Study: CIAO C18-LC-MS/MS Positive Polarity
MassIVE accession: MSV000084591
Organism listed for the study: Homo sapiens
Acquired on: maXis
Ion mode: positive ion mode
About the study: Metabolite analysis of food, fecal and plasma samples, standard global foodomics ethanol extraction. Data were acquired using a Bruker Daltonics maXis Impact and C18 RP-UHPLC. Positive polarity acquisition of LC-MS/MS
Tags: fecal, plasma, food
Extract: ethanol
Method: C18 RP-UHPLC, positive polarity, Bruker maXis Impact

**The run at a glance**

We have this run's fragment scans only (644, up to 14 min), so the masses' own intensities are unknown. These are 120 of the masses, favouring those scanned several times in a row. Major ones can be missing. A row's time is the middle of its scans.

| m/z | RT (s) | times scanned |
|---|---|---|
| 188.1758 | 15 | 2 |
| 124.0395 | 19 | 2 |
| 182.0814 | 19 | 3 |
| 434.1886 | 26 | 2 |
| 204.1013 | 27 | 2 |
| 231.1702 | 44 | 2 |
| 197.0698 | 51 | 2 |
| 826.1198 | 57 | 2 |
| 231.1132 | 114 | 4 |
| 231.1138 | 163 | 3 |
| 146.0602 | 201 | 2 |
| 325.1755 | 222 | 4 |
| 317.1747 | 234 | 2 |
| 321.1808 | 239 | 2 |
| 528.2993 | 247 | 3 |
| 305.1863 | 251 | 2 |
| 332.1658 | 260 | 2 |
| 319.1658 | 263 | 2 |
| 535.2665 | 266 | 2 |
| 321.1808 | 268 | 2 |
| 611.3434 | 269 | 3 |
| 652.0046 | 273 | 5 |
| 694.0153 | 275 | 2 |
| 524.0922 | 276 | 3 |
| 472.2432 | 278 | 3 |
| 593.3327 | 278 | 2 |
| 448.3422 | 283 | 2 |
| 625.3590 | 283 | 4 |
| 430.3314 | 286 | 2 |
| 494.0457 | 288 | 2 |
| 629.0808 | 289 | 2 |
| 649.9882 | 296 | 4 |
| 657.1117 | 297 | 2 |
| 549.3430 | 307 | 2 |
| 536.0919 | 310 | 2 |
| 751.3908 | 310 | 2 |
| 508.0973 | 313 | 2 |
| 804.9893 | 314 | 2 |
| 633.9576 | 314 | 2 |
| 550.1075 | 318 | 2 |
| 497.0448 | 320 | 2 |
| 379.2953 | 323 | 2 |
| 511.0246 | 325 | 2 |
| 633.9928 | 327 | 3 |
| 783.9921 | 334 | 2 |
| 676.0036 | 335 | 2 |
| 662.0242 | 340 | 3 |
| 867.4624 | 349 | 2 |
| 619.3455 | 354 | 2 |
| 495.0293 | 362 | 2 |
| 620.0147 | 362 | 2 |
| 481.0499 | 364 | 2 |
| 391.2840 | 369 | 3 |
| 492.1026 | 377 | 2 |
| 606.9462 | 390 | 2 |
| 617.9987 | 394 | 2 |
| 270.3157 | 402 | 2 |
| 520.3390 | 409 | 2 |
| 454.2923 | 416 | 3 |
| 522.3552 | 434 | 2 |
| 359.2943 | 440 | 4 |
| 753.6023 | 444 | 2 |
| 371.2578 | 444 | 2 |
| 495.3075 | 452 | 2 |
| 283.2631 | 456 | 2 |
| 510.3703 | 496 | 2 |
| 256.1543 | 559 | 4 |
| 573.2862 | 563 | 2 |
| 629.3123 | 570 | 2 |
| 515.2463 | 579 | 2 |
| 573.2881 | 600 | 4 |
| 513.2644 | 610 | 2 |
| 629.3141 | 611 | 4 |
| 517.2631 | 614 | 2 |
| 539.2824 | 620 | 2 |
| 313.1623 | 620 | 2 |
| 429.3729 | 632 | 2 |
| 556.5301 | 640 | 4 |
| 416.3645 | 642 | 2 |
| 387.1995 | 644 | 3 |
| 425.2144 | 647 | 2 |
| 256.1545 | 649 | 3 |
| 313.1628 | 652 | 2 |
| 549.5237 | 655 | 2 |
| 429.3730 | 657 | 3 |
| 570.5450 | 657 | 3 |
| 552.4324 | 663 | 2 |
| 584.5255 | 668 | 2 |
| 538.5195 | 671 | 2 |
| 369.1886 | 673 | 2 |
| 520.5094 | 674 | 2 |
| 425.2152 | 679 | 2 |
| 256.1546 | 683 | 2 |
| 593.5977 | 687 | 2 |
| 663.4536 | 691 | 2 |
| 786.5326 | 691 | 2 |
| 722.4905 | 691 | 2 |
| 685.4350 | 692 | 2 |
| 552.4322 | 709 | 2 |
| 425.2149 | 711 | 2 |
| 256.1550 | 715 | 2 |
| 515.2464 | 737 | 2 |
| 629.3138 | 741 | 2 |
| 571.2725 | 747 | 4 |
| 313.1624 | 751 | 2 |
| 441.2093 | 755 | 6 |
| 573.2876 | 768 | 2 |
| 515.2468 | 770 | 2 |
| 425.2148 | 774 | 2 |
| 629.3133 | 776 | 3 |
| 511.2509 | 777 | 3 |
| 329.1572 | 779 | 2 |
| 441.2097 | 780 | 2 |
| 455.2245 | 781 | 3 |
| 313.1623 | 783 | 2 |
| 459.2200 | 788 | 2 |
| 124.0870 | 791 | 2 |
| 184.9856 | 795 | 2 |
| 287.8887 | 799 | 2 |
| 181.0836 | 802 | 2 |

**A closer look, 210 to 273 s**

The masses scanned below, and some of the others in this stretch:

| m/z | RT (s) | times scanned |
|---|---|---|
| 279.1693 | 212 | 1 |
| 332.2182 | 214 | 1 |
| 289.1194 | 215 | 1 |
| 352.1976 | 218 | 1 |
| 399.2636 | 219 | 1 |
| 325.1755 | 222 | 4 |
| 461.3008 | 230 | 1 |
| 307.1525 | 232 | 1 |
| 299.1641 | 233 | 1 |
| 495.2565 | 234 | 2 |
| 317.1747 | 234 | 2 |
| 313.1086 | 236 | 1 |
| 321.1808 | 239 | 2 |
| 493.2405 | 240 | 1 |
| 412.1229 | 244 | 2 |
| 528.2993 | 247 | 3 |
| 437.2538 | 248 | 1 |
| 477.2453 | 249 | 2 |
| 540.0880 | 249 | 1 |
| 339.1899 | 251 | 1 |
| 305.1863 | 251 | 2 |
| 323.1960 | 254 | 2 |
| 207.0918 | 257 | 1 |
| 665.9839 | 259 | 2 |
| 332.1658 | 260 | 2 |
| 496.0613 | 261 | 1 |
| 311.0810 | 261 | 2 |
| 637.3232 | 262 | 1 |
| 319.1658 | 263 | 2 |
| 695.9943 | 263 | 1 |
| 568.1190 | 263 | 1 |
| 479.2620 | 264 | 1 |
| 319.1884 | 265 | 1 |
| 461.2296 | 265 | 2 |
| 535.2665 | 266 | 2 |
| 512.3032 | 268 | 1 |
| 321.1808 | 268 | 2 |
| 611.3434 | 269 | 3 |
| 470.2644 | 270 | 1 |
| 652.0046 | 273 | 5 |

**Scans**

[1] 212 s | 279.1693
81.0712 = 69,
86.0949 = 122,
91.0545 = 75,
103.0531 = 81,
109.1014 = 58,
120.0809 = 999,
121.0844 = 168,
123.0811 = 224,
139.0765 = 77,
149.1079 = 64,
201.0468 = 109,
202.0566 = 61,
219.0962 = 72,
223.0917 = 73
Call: [M+H]+ of C15H22N2O3; a weak lead is 2-[[(2S)-2-amino-3-phenylpropanoyl]amino]hexanoic acid, CCCCC(NC(=O)C(N)Cc1ccccc1)C(=O)O or something close to it. Estimated probability 0.52. Likely class: Carboxylic acids and derivatives. A better scan would help confirm this.
Peaks: 91.0545 = C7H7+ | 109.1014 = C8H13+ | 120.0809 = C8H10N+ | 139.0765 = C8H11O2+ | 149.1079 = C9H13N2+

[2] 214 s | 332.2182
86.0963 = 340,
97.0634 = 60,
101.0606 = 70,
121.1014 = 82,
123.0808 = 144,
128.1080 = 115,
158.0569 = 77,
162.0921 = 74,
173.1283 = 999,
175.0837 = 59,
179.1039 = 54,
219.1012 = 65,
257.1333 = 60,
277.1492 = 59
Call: [M+H]+ of C15H29N3O5; a weak lead is Ser-Ile-Leu, CCC(C)C(NC(=O)C(N)CO)C(=O)NC(CC(C)C)C(=O)O or something close to it. Estimated probability 0.51. Likely class: Carboxylic acids and derivatives. A better scan would help confirm this.
Peaks: 86.0963 = C5H12N+ | 101.0606 = C5H9O2+ | 121.1014 = C9H13+ | 128.1080 = C7H14NO+ | 158.0569 = C5H8N3O3+ | 162.0921 = C10H12NO+ | 173.1283 = C8H17N2O2+

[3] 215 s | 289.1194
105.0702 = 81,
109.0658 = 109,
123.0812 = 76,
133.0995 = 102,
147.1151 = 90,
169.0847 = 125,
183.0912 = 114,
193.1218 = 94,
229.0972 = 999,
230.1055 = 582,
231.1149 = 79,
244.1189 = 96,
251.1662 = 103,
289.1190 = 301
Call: C15H17N2O4+; most likely C15H16N2O4 as [M+H]+. No structure assigned. A better scan would help confirm this. Estimated probability 0.72.
Peaks: 105.0702 = C8H9+ | 109.0658 = C7H9O+ | 183.0912 = C12H11N2+ | 193.1218 = C12H17O2+ loss of C3N2O2 | 229.0972 = C13H13N2O2+ loss of C2H4O2 | 230.1055 = C13H14N2O2+• | 289.1190 = C15H17N2O4+ (precursor)

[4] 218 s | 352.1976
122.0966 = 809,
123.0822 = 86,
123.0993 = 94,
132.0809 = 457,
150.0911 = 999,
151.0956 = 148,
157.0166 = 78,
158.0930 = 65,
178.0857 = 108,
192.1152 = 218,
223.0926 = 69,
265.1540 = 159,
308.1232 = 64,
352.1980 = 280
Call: By mass alone: 132.0809 C9H10N+, 122.0966 C8H12N+. Ranked ion formulas (unconfirmed): C15H30NO8+, score 0.08.

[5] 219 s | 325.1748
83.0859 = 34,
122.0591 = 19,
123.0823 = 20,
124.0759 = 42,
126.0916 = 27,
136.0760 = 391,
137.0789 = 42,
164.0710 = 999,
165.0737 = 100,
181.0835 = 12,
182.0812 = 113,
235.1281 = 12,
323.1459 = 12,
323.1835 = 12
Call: Ion formula probably C16H25N2O5+. The call may need more than this one scan. Estimated probability 0.66.
Peaks: 124.0759 = C7H10NO+ | 136.0760 = C8H10NO+ | 164.0710 = C9H10NO2+ | 182.0812 = C9H12NO3+

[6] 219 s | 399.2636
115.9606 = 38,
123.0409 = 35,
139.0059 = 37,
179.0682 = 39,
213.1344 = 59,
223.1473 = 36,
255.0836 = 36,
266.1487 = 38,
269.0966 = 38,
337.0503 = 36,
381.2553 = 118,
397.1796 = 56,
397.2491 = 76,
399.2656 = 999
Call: Ion formula probably C24H35N2O3+.

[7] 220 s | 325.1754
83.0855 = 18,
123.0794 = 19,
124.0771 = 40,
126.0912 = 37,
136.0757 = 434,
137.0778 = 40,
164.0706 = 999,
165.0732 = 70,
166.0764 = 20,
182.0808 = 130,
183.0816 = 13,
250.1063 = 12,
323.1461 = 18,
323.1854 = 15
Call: Ion formula probably C16H25N2O5+. The call may need more than this one scan. Estimated probability 0.72.
Peaks: 136.0757 = C8H10NO+ | 164.0706 = C9H10NO2+ | 182.0808 = C9H12NO3+

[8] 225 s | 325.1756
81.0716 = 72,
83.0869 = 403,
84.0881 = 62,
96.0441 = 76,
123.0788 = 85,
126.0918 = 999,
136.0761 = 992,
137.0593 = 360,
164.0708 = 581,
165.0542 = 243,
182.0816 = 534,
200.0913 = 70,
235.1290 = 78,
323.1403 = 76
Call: Ion formula probably C16H25N2O5+. Estimated probability 0.58.
Peaks: 96.0441 = C5H6NO+ | 126.0918 = C7H12NO+ | 136.0761 = C8H10NO+ | 164.0708 = C9H10NO2+ | 165.0542 = C9H9O3+ | 182.0816 = C9H12NO3+ | 200.0913 = C9H14NO4+ | 235.1290 = C9H19N2O5+ loss of C7H6

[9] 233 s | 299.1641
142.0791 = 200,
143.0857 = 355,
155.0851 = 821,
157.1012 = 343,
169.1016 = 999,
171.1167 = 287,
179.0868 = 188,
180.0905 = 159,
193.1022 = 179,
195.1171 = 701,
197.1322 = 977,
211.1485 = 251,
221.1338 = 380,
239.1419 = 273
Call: The ion is C19H23O3+. Estimated probability 0.99.
Peaks: 143.0857 = C11H11+ | 155.0851 = C12H11+ | 157.1012 = C12H13+ | 169.1016 = C13H13+ | 171.1167 = C13H15+ | 193.1022 = C15H13+ | 195.1171 = C15H15+ | 197.1322 = C15H17+ | 211.1485 = C16H19+ loss of C3H4O3

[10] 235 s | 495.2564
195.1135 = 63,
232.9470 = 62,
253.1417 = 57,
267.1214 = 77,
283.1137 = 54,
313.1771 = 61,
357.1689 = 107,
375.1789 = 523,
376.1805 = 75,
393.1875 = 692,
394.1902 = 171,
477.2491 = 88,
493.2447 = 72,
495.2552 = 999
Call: The ion is C24H40NaO9+. Estimated probability 0.94.
Peaks: 253.1417 = C12H22NaO4+ | 267.1214 = C12H20NaO5+ | 313.1771 = C18H26NaO3+ | 357.1689 = C21H25O5+ | 393.1875 = C19H30NaO7+ | 495.2552 = C24H40NaO9+ (precursor)

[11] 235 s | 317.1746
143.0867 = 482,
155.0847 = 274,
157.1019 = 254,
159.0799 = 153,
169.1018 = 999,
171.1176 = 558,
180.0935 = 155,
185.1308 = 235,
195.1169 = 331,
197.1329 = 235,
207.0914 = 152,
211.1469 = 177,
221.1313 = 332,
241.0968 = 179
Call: The ion is C19H25O4+. This ion alone may not settle the call. Estimated probability 0.93.
Peaks: 143.0867 = C11H11+ | 155.0847 = C12H11+ | 157.1019 = C12H13+ | 159.0799 = C11H11O+ | 169.1018 = C13H13+ | 171.1176 = C13H15+ | 180.0935 = C14H12+• | 195.1169 = C15H15+ | 197.1329 = C15H17+

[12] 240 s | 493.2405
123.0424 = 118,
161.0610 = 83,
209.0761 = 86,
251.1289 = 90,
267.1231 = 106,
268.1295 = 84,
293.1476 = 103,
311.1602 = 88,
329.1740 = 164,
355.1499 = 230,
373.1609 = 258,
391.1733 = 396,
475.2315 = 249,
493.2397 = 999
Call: Neutral losses: H2O to 475.2315.

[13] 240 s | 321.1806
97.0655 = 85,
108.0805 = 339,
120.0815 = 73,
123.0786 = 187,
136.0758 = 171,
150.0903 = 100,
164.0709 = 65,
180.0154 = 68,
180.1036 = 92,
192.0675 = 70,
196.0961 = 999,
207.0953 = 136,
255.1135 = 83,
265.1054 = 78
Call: C17H25N2O4+; most likely C17H24N2O4 as [M+H]+. No structure assigned. Estimated probability 0.71.
Peaks: 97.0655 = C6H9O+ | 108.0805 = C7H10N+ | 120.0815 = C8H10N+ | 136.0758 = C8H10NO+ | 164.0709 = C9H10NO2+ | 196.0961 = C10H14NO3+

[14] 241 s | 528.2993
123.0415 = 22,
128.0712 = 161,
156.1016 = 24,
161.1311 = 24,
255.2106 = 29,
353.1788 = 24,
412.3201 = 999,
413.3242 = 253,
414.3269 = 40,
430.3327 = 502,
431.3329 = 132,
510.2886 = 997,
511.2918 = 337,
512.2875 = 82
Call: C27H46NO7S+; most likely C27H45NO7S as [M+H]+. No structure assigned. Estimated probability 0.96. Likely class: Steroids and steroid derivatives.
Peaks: 128.0712 = C6H10NO2+ | 430.3327 = C27H44NO3+ loss of H2O4S | 510.2886 = C27H44NO6S+ loss of H2O

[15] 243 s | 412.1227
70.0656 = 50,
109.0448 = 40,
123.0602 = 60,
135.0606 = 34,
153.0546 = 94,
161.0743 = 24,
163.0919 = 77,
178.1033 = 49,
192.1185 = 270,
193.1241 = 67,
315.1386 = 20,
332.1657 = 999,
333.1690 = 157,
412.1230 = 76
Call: C19H23FNO6S+; most likely C19H22FNO6S as [M+H]+. No structure assigned. Estimated probability 0.99. Likely class: Carboxylic acids and derivatives.
Chance of each structure for C19H22FNO6S [M+H]+: COc1cc(OCC2CNCCC2c2ccc(F)cc2)ccc1OS(=O)(=O)O (21%) | COc1ccc(OCC2CNCCC2c2ccc(F)cc2)cc1OS(=O)(=O)O (in silico) (4%) | COc1cc(OS(=O)(=O)O)ccc1OCC1CNCCC1c1ccc(F)cc1 (in silico) (3%) | none of these (72%)
Peaks: 70.0656 = C4H8N+ | 123.0602 = C8H8F+ | 153.0546 = C8H9O3+ | 163.0919 = C11H12F+ | 178.1033 = C11H13FN+ | 192.1185 = C12H15FN+ | 332.1657 = C19H23FNO3+ loss of SO3 | 412.1230 = C19H23FNO6S+ (precursor)

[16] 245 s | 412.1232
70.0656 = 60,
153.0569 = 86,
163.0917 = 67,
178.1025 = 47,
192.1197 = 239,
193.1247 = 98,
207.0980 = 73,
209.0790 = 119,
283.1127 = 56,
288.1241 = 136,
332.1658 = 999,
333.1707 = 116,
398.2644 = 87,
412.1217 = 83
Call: Ion formula probably C19H23FNO6S+. Estimated probability 0.59. Likely class: Carboxylic acids and derivatives.
Chance of each structure for C19H22FNO6S [M+H]+: COc1cc(OCC2CNCCC2c2ccc(F)cc2)ccc1OS(=O)(=O)O (12%) | COc1ccc(OCC2CNCCC2c2ccc(F)cc2)cc1OS(=O)(=O)O (in silico) (9%) | none of these (79%)
Peaks: 70.0656 = C4H8N+ | 153.0569 = C5H10FO4+ | 163.0917 = C11H12F+ | 178.1025 = C11H13FN+ | 283.1127 = C18H16FO2+ | 332.1658 = C19H23FNO3+ loss of SO3 | 412.1217 = C19H23FNO6S+ (precursor)

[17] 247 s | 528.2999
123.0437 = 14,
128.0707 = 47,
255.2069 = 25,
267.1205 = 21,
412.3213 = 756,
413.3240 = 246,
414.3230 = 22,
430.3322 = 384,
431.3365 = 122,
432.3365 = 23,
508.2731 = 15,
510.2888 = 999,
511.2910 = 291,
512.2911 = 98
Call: C27H46NO7S+; most likely C27H45NO7S as [M+H]+. No structure assigned.

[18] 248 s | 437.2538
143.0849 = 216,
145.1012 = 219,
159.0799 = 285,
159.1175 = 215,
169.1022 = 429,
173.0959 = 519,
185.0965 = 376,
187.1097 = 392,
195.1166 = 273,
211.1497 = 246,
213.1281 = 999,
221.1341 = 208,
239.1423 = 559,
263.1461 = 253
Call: C24H37O7+; most likely C24H36O7 as [M+H]+. No structure assigned. Estimated probability 0.92.
Chance of each structure for C24H36O7 [M+H]+: CCC(C)C(=O)OC1CC(C)=CC2=CC(=O)C(C)C(CCC(O)CC(O)CC(=O)O)C21 (20%) | CCC(C)C(=O)OC1(O)C(O)C(C)C=C2C=CC(C)C(CCC3CC(O)CC(=O)O3)C21 (5%) | CCC(C)C(=O)OC1CC(C(=O)O)C=C2CCC(C)C(CCC3CC(O)CC(=O)O3)C21 (3%) | none of these (72%)
Peaks: 143.0849 = C11H11+ | 145.1012 = C11H13+ | 159.0799 = C11H11O+ | 159.1175 = C12H15+ | 169.1022 = C13H13+ | 173.0959 = C12H13O+ | 185.0965 = C13H13O+ | 195.1166 = C15H15+ | 213.1281 = C15H17O+ | 239.1423 = C17H19O+

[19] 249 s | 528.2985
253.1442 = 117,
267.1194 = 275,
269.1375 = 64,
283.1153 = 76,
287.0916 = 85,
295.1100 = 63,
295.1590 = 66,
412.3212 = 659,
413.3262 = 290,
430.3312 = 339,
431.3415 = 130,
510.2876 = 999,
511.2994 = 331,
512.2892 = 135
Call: C27H46NO7S+; most likely C27H45NO7S as [M+H]+. No structure assigned. Estimated probability 0.90. Likely class: Steroids and steroid derivatives.
Peaks: 253.1442 = C14H21O4+ | 267.1194 = C18H19S+ | 269.1375 = C14H21O5+ | 283.1153 = C18H19OS+ | 287.0916 = C16H15O5+ | 295.1590 = C13H27O5S+ | 430.3312 = C27H44NO3+ loss of H2O4S | 431.3415 = C27H45NO3+• | 510.2876 = C27H44NO6S+ loss of H2O

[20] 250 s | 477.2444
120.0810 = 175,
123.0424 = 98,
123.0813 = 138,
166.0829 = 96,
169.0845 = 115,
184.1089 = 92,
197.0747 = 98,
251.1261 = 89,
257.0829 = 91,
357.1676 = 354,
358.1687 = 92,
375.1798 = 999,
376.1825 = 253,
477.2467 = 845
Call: By mass alone: 120.0810 C8H10N+. Possible markers: 120.0810 (phenylalanine immonium).

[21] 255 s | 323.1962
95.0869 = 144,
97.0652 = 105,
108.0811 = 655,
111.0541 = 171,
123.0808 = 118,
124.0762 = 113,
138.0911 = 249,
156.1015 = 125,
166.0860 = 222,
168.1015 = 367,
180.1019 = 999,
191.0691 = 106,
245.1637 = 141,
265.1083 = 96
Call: Ion formula probably C17H27N2O4+. Estimated probability 0.64.
Peaks: 97.0652 = C6H9O+ | 108.0811 = C7H10N+ | 124.0762 = C7H10NO+ | 138.0911 = C8H12NO+ | 156.1015 = C8H14NO2+ | 166.0860 = C9H12NO2+ | 168.1015 = C9H14NO2+ | 180.1019 = C10H14NO2+

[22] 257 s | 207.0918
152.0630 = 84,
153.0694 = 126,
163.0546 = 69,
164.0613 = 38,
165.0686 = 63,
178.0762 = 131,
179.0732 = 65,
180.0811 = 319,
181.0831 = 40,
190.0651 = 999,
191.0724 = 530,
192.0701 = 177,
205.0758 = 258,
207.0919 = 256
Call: The ion is C14H11N2+. Estimated probability 1.00.
Peaks: 153.0694 = C12H9+ loss of C2H2N2 | 163.0546 = C13H7+ loss of CH4N2 | 180.0811 = C13H10N+ loss of HCN | 190.0651 = C14H8N+ loss of NH3 | 191.0724 = C14H9N+• | 207.0919 = C14H11N2+ (precursor)

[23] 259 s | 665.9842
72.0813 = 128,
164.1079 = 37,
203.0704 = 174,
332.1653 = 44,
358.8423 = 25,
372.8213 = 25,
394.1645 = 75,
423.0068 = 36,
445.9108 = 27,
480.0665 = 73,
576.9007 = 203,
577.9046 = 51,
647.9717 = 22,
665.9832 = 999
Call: By mass alone: 164.1079 C10H14NO+, 72.0813 C4H10N+.

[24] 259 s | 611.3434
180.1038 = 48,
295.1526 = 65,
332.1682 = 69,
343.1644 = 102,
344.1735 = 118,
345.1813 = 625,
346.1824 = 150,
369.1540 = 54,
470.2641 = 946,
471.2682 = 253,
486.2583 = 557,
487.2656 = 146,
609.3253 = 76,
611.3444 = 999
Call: Ion formula probably C33H47N4O7+. Estimated probability 0.64.
Peaks: 343.1644 = C19H23N2O4+ | 344.1735 = C19H24N2O4+• | 345.1813 = C19H25N2O4+ | 470.2641 = C26H36N3O5+ | 486.2583 = C26H36N3O6+ | 611.3444 = C33H47N4O7+ (precursor)

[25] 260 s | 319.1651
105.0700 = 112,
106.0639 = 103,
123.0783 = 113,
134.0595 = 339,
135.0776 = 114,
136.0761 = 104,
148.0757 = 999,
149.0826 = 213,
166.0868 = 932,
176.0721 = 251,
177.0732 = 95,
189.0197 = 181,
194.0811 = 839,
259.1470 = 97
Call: C17H23N2O4+; most likely C17H22N2O4 as [M+H]+. No structure assigned. Estimated probability 0.83.
Peaks: 105.0700 = C8H9+ | 134.0595 = C8H8NO+ | 136.0761 = C8H10NO+ | 148.0757 = C9H10NO+ | 166.0868 = C9H12NO2+ | 194.0811 = C10H12NO3+

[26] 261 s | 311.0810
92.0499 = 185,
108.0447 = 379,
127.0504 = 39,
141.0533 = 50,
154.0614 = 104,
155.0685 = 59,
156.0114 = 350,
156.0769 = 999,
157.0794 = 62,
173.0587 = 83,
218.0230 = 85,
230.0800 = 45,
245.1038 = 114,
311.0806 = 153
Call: The ion is C12H15N4O4S+. Estimated probability 1.00. Likely class: Benzene and substituted derivatives.
Peaks: 92.0499 = C6H6N+ | 108.0447 = C6H6NO+ | 154.0614 = C6H8N3O2+ | 156.0114 = C6H6NO2S+ | 156.0769 = C6H10N3O2+ | 218.0230 = C6H8N3O4S+ loss of C6H7N | 245.1038 = C12H13N4O2+ loss of H2O2S | 311.0806 = C12H15N4O4S+ (precursor)

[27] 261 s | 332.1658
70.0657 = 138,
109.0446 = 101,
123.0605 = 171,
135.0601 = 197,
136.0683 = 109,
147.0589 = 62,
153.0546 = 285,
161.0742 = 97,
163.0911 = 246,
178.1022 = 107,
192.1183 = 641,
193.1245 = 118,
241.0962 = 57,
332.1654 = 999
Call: Tentatively COc1cc(OCC2CNCCC2c2ccc(F)cc2)ccc1O (C19H22FNO3, [M+H]+). Estimated probability 0.60. Likely class: Piperidines.
Chance of each structure for C19H22FNO3 [M+H]+: COc1cc(OCC2CNCCC2c2ccc(F)cc2)ccc1O (60%) | COc1ccc(OCC2CNCCC2c2ccc(F)cc2)cc1O (13%) | none of these (27%)
Peaks: 70.0657 = C4H8N+ | 109.0446 = C7H6F+ | 123.0605 = C8H8F+ | 135.0601 = C9H8F+ | 136.0683 = C9H9F+• | 153.0546 = C8H9O3+ | 163.0911 = C11H12F+ | 178.1022 = C11H13FN+ | 192.1183 = C12H15FN+ | 332.1654 = C19H23FNO3+ (precursor)

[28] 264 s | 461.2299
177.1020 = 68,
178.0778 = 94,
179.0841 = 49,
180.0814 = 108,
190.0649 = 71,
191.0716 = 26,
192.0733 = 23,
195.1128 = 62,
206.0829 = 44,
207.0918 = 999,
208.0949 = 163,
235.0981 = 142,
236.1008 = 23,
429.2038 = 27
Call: The ion is C25H29N6O3+. Estimated probability 0.99. Likely class: Benzene and substituted derivatives.
Peaks: 177.1020 = C10H13N2O+ | 180.0814 = C13H10N+ | 190.0649 = C14H8N+ | 195.1128 = C10H15N2O2+ | 207.0918 = C14H11N2+ | 235.0981 = C14H11N4+

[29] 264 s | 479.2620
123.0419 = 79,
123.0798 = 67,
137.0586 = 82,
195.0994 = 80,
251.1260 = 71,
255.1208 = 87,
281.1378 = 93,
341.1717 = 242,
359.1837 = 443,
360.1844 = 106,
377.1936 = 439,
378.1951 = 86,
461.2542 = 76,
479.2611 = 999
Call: Ion formula probably C24H40NaO8+. Estimated probability 0.82.
Peaks: 195.0994 = C9H16NaO3+ | 251.1260 = C12H20NaO4+ | 281.1378 = C15H21O5+ | 359.1837 = C19H28NaO5+ | 377.1936 = C19H30NaO6+ | 479.2611 = C24H40NaO8+ (precursor)

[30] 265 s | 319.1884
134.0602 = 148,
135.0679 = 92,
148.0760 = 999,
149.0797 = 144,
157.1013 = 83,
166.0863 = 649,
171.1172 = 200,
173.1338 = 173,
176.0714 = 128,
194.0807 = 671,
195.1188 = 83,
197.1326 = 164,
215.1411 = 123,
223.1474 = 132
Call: No confident match or formula.

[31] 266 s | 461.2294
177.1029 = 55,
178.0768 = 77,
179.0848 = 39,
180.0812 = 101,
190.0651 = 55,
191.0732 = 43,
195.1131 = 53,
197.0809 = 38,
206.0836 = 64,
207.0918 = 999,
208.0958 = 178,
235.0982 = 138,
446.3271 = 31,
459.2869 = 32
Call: C25H29N6O3+; most likely C25H28N6O3 as [M+H]+. No structure assigned. Estimated probability 0.97. Likely class: Benzene and substituted derivatives.
Peaks: 177.1029 = C10H13N2O+ | 180.0812 = C13H10N+ | 190.0651 = C14H8N+ | 195.1131 = C10H15N2O2+ | 207.0918 = C14H11N2+ | 235.0982 = C14H11N4+

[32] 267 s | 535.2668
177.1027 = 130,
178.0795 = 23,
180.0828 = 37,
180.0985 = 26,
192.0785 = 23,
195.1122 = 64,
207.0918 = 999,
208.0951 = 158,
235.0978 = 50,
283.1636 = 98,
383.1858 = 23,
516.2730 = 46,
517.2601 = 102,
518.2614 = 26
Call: C26H32FN10O2+ fits the precursor's mass; [M+H]+ of C26H31FN10O2. Structure not assigned.
Peaks: 207.0918 = C14H11N2+ | 235.0978 = C14H11N4+ | 283.1636 = C10H19N8O2+ | 517.2601 = C26H30FN10O+ loss of H2O

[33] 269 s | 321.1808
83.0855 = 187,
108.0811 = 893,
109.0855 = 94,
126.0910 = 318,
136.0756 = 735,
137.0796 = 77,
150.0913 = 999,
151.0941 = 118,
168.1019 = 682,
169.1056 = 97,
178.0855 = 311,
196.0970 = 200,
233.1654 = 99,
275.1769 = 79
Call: C17H25N2O4+; most likely C17H24N2O4 as [M+H]+. No structure assigned. Estimated probability 0.90.
Peaks: 83.0855 = C6H11+ | 108.0811 = C7H10N+ | 126.0910 = C7H12NO+ | 136.0756 = C8H10NO+ | 150.0913 = C9H12NO+ | 168.1019 = C9H14NO2+ | 178.0855 = C10H12NO2+ | 196.0970 = C10H14NO3+ | 233.1654 = C14H21N2O+ loss of C3H4O3 | 275.1769 = C16H23N2O2+ loss of CH2O2

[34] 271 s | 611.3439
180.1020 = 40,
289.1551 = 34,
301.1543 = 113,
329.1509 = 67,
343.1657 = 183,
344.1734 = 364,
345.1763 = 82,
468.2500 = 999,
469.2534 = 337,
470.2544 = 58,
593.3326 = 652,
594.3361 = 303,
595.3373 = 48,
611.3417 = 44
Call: C33H47N4O7+; most likely C33H46N4O7 as [M+H]+. No structure assigned. Estimated probability 0.99. Likely class: Tetrapyrroles and derivatives.
Chance of each structure for C33H46N4O7 [M+H]+: CCC1C(C=C2NC(Cc3[nH]c(CC4NC(=O)C(C(C)O)=C4C)c(C)c3CCC(=O)O)=C(CCC(=O)O)C2C)NC(=O)C1C (6%) | CC=C1C(O)NC(Cc2[nH]c(C=c3[nH]c(=C(O)C4NC(=O)C(C)C4CC)c(C)c3CCC(=O)O)c(CCC(=O)O)c2C)C1C (6%) | none of these (88%)
Peaks: 180.1020 = C10H14NO2+ | 301.1543 = C17H21N2O3+ | 329.1509 = C18H21N2O4+ | 343.1657 = C19H23N2O4+ | 344.1734 = C19H24N2O4+• | 468.2500 = C26H34N3O5+ | 593.3326 = C33H45N4O6+ loss of H2O | 611.3417 = C33H47N4O7+ (precursor)

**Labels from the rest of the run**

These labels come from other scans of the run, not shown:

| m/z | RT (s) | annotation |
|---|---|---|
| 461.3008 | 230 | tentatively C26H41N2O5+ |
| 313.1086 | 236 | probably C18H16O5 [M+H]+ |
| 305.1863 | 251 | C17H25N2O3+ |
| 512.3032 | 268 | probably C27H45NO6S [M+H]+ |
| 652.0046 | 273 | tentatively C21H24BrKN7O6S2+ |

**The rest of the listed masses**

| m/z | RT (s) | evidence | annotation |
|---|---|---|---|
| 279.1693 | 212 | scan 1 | tentatively 2-[[(2S)-2-amino-3-phenylpropanoyl]amino]hexanoic acid or an isomer, C15H22N2O3 [M+H]+ |
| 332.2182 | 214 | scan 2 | tentatively Ser-Ile-Leu or an isomer, C15H29N3O5 [M+H]+ |
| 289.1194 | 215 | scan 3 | probably C15H16N2O4 [M+H]+ |
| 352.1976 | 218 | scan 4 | unassigned |
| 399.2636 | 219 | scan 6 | tentatively C24H35N2O3+ |
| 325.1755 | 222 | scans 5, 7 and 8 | tentatively C16H25N2O5+ |
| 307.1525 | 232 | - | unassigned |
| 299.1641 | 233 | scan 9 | C19H23O3+ |
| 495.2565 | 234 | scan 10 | C24H40NaO9+ |
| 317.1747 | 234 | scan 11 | probably C19H25O4+ |
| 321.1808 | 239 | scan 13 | probably C17H24N2O4 [M+H]+ |
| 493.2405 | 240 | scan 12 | unassigned |
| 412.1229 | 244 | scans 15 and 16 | probably C19H22FNO6S [M+H]+ |
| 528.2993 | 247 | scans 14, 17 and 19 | probably C27H45NO7S [M+H]+ |
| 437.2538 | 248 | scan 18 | probably C24H36O7 [M+H]+ |
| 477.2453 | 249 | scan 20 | unassigned |
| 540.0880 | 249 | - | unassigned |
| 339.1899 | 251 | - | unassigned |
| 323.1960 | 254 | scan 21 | tentatively C17H27N2O4+ |
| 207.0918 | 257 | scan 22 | C14H11N2+ |
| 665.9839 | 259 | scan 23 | unassigned |
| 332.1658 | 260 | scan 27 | tentatively COc1cc(OCC2CNCCC2c2ccc(F)cc2)ccc1O, C19H22FNO3 [M+H]+ |
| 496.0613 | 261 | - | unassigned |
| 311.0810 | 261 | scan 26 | C12H15N4O4S+ |
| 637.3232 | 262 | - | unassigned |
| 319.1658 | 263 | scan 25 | probably C17H22N2O4 [M+H]+ |
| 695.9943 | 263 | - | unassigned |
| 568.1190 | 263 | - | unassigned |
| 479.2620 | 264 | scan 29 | tentatively C24H40NaO8+ |
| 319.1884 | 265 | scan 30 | unassigned |
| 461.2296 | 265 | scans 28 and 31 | probably C25H28N6O3 [M+H]+ |
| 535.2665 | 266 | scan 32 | probably C26H31FN10O2 [M+H]+ |
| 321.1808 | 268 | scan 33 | probably C17H24N2O4 [M+H]+ |
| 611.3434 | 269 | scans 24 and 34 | probably C33H46N4O7 [M+H]+ |
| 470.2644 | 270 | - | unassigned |